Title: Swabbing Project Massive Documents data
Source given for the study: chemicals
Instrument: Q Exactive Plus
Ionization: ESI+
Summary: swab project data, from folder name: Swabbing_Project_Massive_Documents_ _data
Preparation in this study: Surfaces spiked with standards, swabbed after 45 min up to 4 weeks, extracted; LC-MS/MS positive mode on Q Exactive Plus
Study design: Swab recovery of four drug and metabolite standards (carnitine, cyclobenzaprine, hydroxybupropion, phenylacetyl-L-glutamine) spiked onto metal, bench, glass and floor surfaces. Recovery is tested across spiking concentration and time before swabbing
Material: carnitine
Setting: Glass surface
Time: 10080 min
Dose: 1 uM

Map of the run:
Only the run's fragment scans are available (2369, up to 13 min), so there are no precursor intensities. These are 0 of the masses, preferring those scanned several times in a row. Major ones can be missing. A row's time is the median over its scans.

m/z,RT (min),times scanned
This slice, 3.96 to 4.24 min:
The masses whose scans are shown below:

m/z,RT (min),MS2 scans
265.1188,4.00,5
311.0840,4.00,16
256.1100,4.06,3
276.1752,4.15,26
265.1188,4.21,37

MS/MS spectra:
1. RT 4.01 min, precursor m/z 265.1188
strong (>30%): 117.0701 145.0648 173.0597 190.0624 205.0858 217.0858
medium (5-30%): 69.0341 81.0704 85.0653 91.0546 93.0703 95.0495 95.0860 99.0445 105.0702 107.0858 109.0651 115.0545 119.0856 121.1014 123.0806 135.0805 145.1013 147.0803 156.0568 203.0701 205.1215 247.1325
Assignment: Best ion formula, uncertain: C13H17N2O4+.
Peak formulas, by exact mass:
  m/z 69.0341 C4H5O+
  m/z 81.0704 C6H9+
  m/z 85.0653 C5H9O+
  m/z 91.0546 C7H7+
  m/z 93.0703 C7H9+
  m/z 95.0495 C6H7O+
  m/z 95.0860 C7H11+
  m/z 99.0445 C5H7O2+
  m/z 105.0702 C8H9+
  m/z 107.0858 C8H11+
  m/z 109.0651 C7H9O+
  m/z 115.0545 C9H7+
  m/z 117.0701 C9H9+
  m/z 119.0856 C9H11+
  m/z 121.1014 C9H13+
  m/z 123.0806 C8H11O+
  m/z 135.0805 C9H11O+
  m/z 145.0648 C10H9O+
  m/z 145.1013 C11H13+
  m/z 147.0803 C10H11O+
  m/z 156.0568 C11H8O+•
  m/z 173.0597 C11H9O2+ (loss of C2H8N2O2)
  m/z 190.0624 C11H10O3+•
  m/z 203.0701 C12H11O3+ (loss of CH6N2O)
  m/z 205.0858 C12H13O3+ (loss of CH4N2O)

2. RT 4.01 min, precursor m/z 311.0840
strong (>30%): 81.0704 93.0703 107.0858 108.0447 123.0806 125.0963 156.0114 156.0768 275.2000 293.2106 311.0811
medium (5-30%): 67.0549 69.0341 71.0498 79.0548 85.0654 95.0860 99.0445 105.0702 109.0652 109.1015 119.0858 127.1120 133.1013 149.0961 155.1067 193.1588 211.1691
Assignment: Likely Sulfadimethoxine, COc1cc(NS(=O)(=O)c2ccc(N)cc2)nc(OC)n1 or a close isomer (C12H14N4O4S, [M+H]+). This scan alone may not settle the call.
Possible structures for C12H14N4O4S [M+H]+ (probability):
  Sulfadimethoxine, COc1cc(NS(=O)(=O)c2ccc(N)cc2)nc(OC)n1 35%
  Sulfadoxine, COc1ncnc(NS(=O)(=O)c2ccc(N)cc2)c1OC 7%
  sulphamoprine, COc1cc(OC)nc(NS(=O)(=O)c2ccc(N)cc2)n1 5%
  none of these 53%
Peak formulas, by exact mass:
  m/z 67.0549 C5H7+
  m/z 69.0341 C4H5O+
  m/z 71.0498 C4H7O+
  m/z 79.0548 C6H7+
  m/z 81.0704 C6H9+
  m/z 85.0654 C5H9O+
  m/z 93.0703 C7H9+
  m/z 95.0860 C7H11+
  m/z 99.0445 C5H7O2+
  m/z 105.0702 C8H9+
  m/z 107.0858 C8H11+
  m/z 108.0447 C6H6NO+
  m/z 109.0652 C7H9O+
  m/z 109.1015 C8H13+
  m/z 119.0858 C9H11+
  m/z 123.0806 C8H11O+
  m/z 125.0963 C8H13O+
  m/z 133.1013 C10H13+
  m/z 149.0961 C10H13O+
  m/z 155.1067 C9H15O2+
  m/z 156.0114 C6H6NO2S+
  m/z 156.0768 C6H10N3O2+
  m/z 311.0811 C12H15N4O4S+ (precursor)

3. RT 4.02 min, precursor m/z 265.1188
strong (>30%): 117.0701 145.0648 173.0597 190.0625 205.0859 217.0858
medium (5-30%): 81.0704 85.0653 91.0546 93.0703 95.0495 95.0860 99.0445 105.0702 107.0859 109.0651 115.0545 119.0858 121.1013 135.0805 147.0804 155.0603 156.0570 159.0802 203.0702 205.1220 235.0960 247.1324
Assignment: Likely formula C13H16N2O4 ([M+H]+, ion C13H17N2O4+).
Peak formulas, by exact mass:
  m/z 81.0704 C6H9+
  m/z 85.0653 C5H9O+
  m/z 91.0546 C7H7+
  m/z 93.0703 C7H9+
  m/z 95.0495 C6H7O+
  m/z 95.0860 C7H11+
  m/z 99.0445 C5H7O2+
  m/z 105.0702 C8H9+
  m/z 107.0859 C8H11+
  m/z 109.0651 C7H9O+
  m/z 115.0545 C9H7+
  m/z 117.0701 C9H9+
  m/z 119.0858 C9H11+
  m/z 121.1013 C9H13+
  m/z 135.0805 C9H11O+
  m/z 145.0648 C10H9O+
  m/z 147.0804 C10H11O+
  m/z 155.0603 C10H7N2+
  m/z 156.0570 C11H8O+•
  m/z 159.0802 C11H11O+
  m/z 173.0597 C11H9O2+ (loss of C2H8N2O2)
  m/z 190.0625 C11H10O3+•
  m/z 203.0702 C12H11O3+ (loss of CH6N2O)
  m/z 205.0859 C12H13O3+ (loss of CH4N2O)

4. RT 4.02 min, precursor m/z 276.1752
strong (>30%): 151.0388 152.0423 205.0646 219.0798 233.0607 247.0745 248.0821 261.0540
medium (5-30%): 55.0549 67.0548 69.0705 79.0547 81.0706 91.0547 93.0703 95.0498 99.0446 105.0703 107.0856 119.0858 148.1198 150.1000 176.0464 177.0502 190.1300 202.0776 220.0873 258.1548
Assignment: Best ion formula, uncertain: C20H22N+. This scan alone may not settle the call.

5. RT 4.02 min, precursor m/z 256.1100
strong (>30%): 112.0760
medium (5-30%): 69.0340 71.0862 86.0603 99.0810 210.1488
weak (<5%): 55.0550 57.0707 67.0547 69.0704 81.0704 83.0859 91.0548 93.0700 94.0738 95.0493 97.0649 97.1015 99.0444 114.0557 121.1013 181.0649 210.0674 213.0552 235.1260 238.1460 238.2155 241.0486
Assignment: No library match. Ranked ion formulas (unconfirmed): C13H19ClNO2+ 0.28. Small ions: 86.0603 C4H8NO+, 71.0862 C5H11+, 69.0340 C4H5O+.

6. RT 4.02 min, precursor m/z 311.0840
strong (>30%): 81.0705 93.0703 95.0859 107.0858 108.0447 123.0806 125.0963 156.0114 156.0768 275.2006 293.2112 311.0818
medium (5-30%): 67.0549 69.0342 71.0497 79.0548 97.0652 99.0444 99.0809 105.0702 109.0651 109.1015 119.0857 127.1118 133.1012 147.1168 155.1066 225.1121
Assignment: Likely Sulfadimethoxine, COc1cc(NS(=O)(=O)c2ccc(N)cc2)nc(OC)n1 or a close isomer (C12H14N4O4S, [M+H]+). This scan alone may not settle the call.
Possible structures for C12H14N4O4S [M+H]+ (probability):
  Sulfadimethoxine, COc1cc(NS(=O)(=O)c2ccc(N)cc2)nc(OC)n1 35%
  Sulfadoxine, COc1ncnc(NS(=O)(=O)c2ccc(N)cc2)c1OC 7%
  sulphamoprine, COc1cc(OC)nc(NS(=O)(=O)c2ccc(N)cc2)n1 5%
  none of these 53%
Peak formulas, by exact mass:
  m/z 67.0549 C5H7+
  m/z 69.0342 C4H5O+
  m/z 71.0497 C4H7O+
  m/z 79.0548 C6H7+
  m/z 81.0705 C6H9+
  m/z 93.0703 C7H9+
  m/z 95.0859 C7H11+
  m/z 97.0652 C6H9O+
  m/z 99.0444 C5H7O2+
  m/z 99.0809 C6H11O+
  m/z 105.0702 C8H9+
  m/z 107.0858 C8H11+
  m/z 108.0447 C6H6NO+
  m/z 109.0651 C7H9O+
  m/z 109.1015 C8H13+
  m/z 119.0857 C9H11+
  m/z 123.0806 C8H11O+
  m/z 125.0963 C8H13O+
  m/z 133.1012 C10H13+
  m/z 155.1066 C9H15O2+
  m/z 156.0114 C6H6NO2S+
  m/z 156.0768 C6H10N3O2+
  m/z 225.1121 C10H15N3O3+•
  m/z 311.0818 C12H15N4O4S+ (precursor)

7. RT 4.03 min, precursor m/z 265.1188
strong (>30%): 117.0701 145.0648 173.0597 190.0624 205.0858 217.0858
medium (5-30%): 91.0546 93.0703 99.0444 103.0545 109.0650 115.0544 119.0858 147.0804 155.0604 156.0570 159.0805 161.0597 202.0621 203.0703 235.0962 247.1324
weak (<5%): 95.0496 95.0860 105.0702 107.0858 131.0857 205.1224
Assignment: Likely formula C13H16N2O4 ([M+H]+, ion C13H17N2O4+).
Peak formulas, by exact mass:
  m/z 91.0546 C7H7+
  m/z 93.0703 C7H9+
  m/z 95.0496 C6H7O+
  m/z 95.0860 C7H11+
  m/z 99.0444 C5H7O2+
  m/z 103.0545 C8H7+
  m/z 105.0702 C8H9+
  m/z 107.0858 C8H11+
  m/z 109.0650 C7H9O+
  m/z 115.0544 C9H7+
  m/z 117.0701 C9H9+
  m/z 119.0858 C9H11+
  m/z 131.0857 C10H11+
  m/z 145.0648 C10H9O+
  m/z 147.0804 C10H11O+
  m/z 155.0604 C10H7N2+
  m/z 156.0570 C11H8O+•
  m/z 159.0805 C11H11O+
  m/z 161.0597 C10H9O2+
  m/z 173.0597 C11H9O2+ (loss of C2H8N2O2)
  m/z 190.0624 C11H10O3+•
  m/z 203.0703 C12H11O3+ (loss of CH6N2O)
  m/z 205.0858 C12H13O3+ (loss of CH4N2O)

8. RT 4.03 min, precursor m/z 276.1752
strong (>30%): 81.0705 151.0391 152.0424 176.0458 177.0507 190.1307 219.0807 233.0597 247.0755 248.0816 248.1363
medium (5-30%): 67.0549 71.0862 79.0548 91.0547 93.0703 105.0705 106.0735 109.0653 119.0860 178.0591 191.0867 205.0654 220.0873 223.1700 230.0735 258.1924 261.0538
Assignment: Best ion formula, uncertain: C20H22N+. This scan alone may not settle the call.

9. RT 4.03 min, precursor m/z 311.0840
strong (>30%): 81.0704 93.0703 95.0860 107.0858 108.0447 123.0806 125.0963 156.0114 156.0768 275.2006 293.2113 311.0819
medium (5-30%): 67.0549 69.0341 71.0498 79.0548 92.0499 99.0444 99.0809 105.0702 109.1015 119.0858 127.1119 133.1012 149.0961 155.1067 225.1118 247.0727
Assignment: Likely Sulfadimethoxine, COc1cc(NS(=O)(=O)c2ccc(N)cc2)nc(OC)n1 or a close isomer (C12H14N4O4S, [M+H]+). This scan alone may not settle the call.
Possible structures for C12H14N4O4S [M+H]+ (probability):
  Sulfadimethoxine, COc1cc(NS(=O)(=O)c2ccc(N)cc2)nc(OC)n1 35%
  Sulfadoxine, COc1ncnc(NS(=O)(=O)c2ccc(N)cc2)c1OC 7%
  sulphamoprine, COc1cc(OC)nc(NS(=O)(=O)c2ccc(N)cc2)n1 5%
  none of these 53%
Peak formulas, by exact mass:
  m/z 67.0549 C5H7+
  m/z 69.0341 C4H5O+
  m/z 71.0498 C4H7O+
  m/z 79.0548 C6H7+
  m/z 81.0704 C6H9+
  m/z 92.0499 C6H6N+
  m/z 93.0703 C7H9+
  m/z 95.0860 C7H11+
  m/z 99.0444 C5H7O2+
  m/z 99.0809 C6H11O+
  m/z 105.0702 C8H9+
  m/z 107.0858 C8H11+
  m/z 108.0447 C6H6NO+
  m/z 109.1015 C8H13+
  m/z 119.0858 C9H11+
  m/z 123.0806 C8H11O+
  m/z 125.0963 C8H13O+
  m/z 133.1012 C10H13+
  m/z 149.0961 C10H13O+
  m/z 155.1067 C9H15O2+
  m/z 156.0114 C6H6NO2S+
  m/z 156.0768 C6H10N3O2+
  m/z 225.1118 C10H15N3O3+•
  m/z 247.0727 C12H11N2O4+ (loss of H4N2S)
  m/z 311.0819 C12H15N4O4S+ (precursor)

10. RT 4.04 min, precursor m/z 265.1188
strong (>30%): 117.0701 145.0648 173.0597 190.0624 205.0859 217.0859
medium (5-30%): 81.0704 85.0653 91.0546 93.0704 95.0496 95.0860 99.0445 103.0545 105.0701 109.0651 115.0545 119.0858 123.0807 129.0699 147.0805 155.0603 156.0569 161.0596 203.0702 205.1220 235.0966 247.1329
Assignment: Likely formula C13H16N2O4 ([M+H]+, ion C13H17N2O4+).
Peak formulas, by exact mass:
  m/z 81.0704 C6H9+
  m/z 85.0653 C5H9O+
  m/z 91.0546 C7H7+
  m/z 93.0704 C7H9+
  m/z 95.0496 C6H7O+
  m/z 95.0860 C7H11+
  m/z 99.0445 C5H7O2+
  m/z 103.0545 C8H7+
  m/z 105.0701 C8H9+
  m/z 109.0651 C7H9O+
  m/z 115.0545 C9H7+
  m/z 117.0701 C9H9+
  m/z 119.0858 C9H11+
  m/z 123.0807 C8H11O+
  m/z 129.0699 C10H9+
  m/z 145.0648 C10H9O+
  m/z 147.0805 C10H11O+
  m/z 155.0603 C10H7N2+
  m/z 156.0569 C11H8O+•
  m/z 161.0596 C10H9O2+
  m/z 173.0597 C11H9O2+ (loss of C2H8N2O2)
  m/z 190.0624 C11H10O3+•
  m/z 203.0702 C12H11O3+ (loss of CH6N2O)
  m/z 205.0859 C12H13O3+ (loss of CH4N2O)

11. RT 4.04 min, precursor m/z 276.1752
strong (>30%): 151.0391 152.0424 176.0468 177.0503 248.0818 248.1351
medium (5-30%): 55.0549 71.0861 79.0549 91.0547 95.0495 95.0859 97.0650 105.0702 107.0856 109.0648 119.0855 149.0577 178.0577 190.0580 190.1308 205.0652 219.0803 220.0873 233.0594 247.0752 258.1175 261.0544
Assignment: Best ion formula, uncertain: C20H22N+. This scan alone may not settle the call.

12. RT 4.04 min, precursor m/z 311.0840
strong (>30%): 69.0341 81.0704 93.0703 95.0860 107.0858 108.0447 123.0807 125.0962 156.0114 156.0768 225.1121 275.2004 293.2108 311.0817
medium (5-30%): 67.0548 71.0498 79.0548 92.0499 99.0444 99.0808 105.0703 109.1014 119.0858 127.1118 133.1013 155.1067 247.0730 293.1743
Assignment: Likely Sulfadimethoxine, COc1cc(NS(=O)(=O)c2ccc(N)cc2)nc(OC)n1 or a close isomer (C12H14N4O4S, [M+H]+). This scan alone may not settle the call.
Possible structures for C12H14N4O4S [M+H]+ (probability):
  Sulfadimethoxine, COc1cc(NS(=O)(=O)c2ccc(N)cc2)nc(OC)n1 31%
  Sulfadoxine, COc1ncnc(NS(=O)(=O)c2ccc(N)cc2)c1OC 6%
  sulphamoprine, COc1cc(OC)nc(NS(=O)(=O)c2ccc(N)cc2)n1 5%
  none of these 58%
Peak formulas, by exact mass:
  m/z 67.0548 C5H7+
  m/z 69.0341 C4H5O+
  m/z 71.0498 C4H7O+
  m/z 79.0548 C6H7+
  m/z 81.0704 C6H9+
  m/z 92.0499 C6H6N+
  m/z 93.0703 C7H9+
  m/z 95.0860 C7H11+
  m/z 99.0444 C5H7O2+
  m/z 99.0808 C6H11O+
  m/z 105.0703 C8H9+
  m/z 107.0858 C8H11+
  m/z 108.0447 C6H6NO+
  m/z 109.1014 C8H13+
  m/z 119.0858 C9H11+
  m/z 123.0807 C8H11O+
  m/z 125.0962 C8H13O+
  m/z 133.1013 C10H13+
  m/z 155.1067 C9H15O2+
  m/z 156.0114 C6H6NO2S+
  m/z 156.0768 C6H10N3O2+
  m/z 225.1121 C10H15N3O3+•
  m/z 247.0730 C12H11N2O4+ (loss of H4N2S)
  m/z 311.0817 C12H15N4O4S+ (precursor)

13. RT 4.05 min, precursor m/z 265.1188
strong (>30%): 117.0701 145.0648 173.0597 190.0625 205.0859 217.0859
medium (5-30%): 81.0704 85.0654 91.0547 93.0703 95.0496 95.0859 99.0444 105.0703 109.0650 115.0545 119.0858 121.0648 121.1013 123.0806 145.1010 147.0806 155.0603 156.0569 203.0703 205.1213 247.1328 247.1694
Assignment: Best ion formula, uncertain: C13H17N2O4+.
Peak formulas, by exact mass:
  m/z 81.0704 C6H9+
  m/z 85.0654 C5H9O+
  m/z 91.0547 C7H7+
  m/z 93.0703 C7H9+
  m/z 95.0496 C6H7O+
  m/z 95.0859 C7H11+
  m/z 99.0444 C5H7O2+
  m/z 105.0703 C8H9+
  m/z 109.0650 C7H9O+
  m/z 115.0545 C9H7+
  m/z 117.0701 C9H9+
  m/z 119.0858 C9H11+
  m/z 121.0648 C8H9O+
  m/z 121.1013 C9H13+
  m/z 123.0806 C8H11O+
  m/z 145.0648 C10H9O+
  m/z 145.1010 C11H13+
  m/z 147.0806 C10H11O+
  m/z 155.0603 C10H7N2+
  m/z 156.0569 C11H8O+•
  m/z 173.0597 C11H9O2+ (loss of C2H8N2O2)
  m/z 190.0625 C11H10O3+•
  m/z 203.0703 C12H11O3+ (loss of CH6N2O)
  m/z 205.0859 C12H13O3+ (loss of CH4N2O)

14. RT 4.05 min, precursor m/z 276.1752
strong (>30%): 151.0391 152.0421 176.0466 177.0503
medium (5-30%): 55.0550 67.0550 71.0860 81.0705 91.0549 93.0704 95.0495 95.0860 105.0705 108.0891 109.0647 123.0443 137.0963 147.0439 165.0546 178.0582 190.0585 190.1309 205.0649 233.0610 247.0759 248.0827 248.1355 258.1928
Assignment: Best ion formula, uncertain: C20H22N+. This scan alone may not settle the call.

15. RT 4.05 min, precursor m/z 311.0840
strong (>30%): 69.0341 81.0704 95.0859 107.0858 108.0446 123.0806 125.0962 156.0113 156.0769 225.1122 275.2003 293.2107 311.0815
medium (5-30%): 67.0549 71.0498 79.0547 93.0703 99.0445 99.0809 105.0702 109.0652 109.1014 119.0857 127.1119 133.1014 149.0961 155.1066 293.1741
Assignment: Likely Sulfadimethoxine, COc1cc(NS(=O)(=O)c2ccc(N)cc2)nc(OC)n1 or a close isomer (C12H14N4O4S, [M+H]+). This scan alone may not settle the call.
Possible structures for C12H14N4O4S [M+H]+ (probability):
  Sulfadimethoxine, COc1cc(NS(=O)(=O)c2ccc(N)cc2)nc(OC)n1 31%
  Sulfadoxine, COc1ncnc(NS(=O)(=O)c2ccc(N)cc2)c1OC 6%
  sulphamoprine, COc1cc(OC)nc(NS(=O)(=O)c2ccc(N)cc2)n1 5%
  none of these 58%
Peak formulas, by exact mass:
  m/z 67.0549 C5H7+
  m/z 69.0341 C4H5O+
  m/z 71.0498 C4H7O+
  m/z 79.0547 C6H7+
  m/z 81.0704 C6H9+
  m/z 93.0703 C7H9+
  m/z 95.0859 C7H11+
  m/z 99.0445 C5H7O2+
  m/z 99.0809 C6H11O+
  m/z 105.0702 C8H9+
  m/z 107.0858 C8H11+
  m/z 108.0446 C6H6NO+
  m/z 109.0652 C7H9O+
  m/z 109.1014 C8H13+
  m/z 119.0857 C9H11+
  m/z 123.0806 C8H11O+
  m/z 125.0962 C8H13O+
  m/z 133.1014 C10H13+
  m/z 149.0961 C10H13O+
  m/z 155.1066 C9H15O2+
  m/z 156.0113 C6H6NO2S+
  m/z 156.0769 C6H10N3O2+
  m/z 225.1122 C10H15N3O3+•
  m/z 311.0815 C12H15N4O4S+ (precursor)

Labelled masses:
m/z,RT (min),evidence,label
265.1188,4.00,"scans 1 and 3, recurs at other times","probably C13H16N2O4 [M+H]+ (perhaps background, or a peak's tail)"
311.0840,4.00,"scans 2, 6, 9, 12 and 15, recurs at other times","likely Sulfadimethoxine or an isomer, C12H14N4O4S [M+H]+, often an added standard (perhaps background, or a peak's tail)"
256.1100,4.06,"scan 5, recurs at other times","unlabelled (perhaps background, or a peak's tail)"
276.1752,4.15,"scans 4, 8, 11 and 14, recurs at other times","tentatively C20H22N+ (perhaps background, or a peak's tail)"
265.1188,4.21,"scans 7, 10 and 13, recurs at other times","probably C13H16N2O4 [M+H]+ (perhaps background, or a peak's tail)"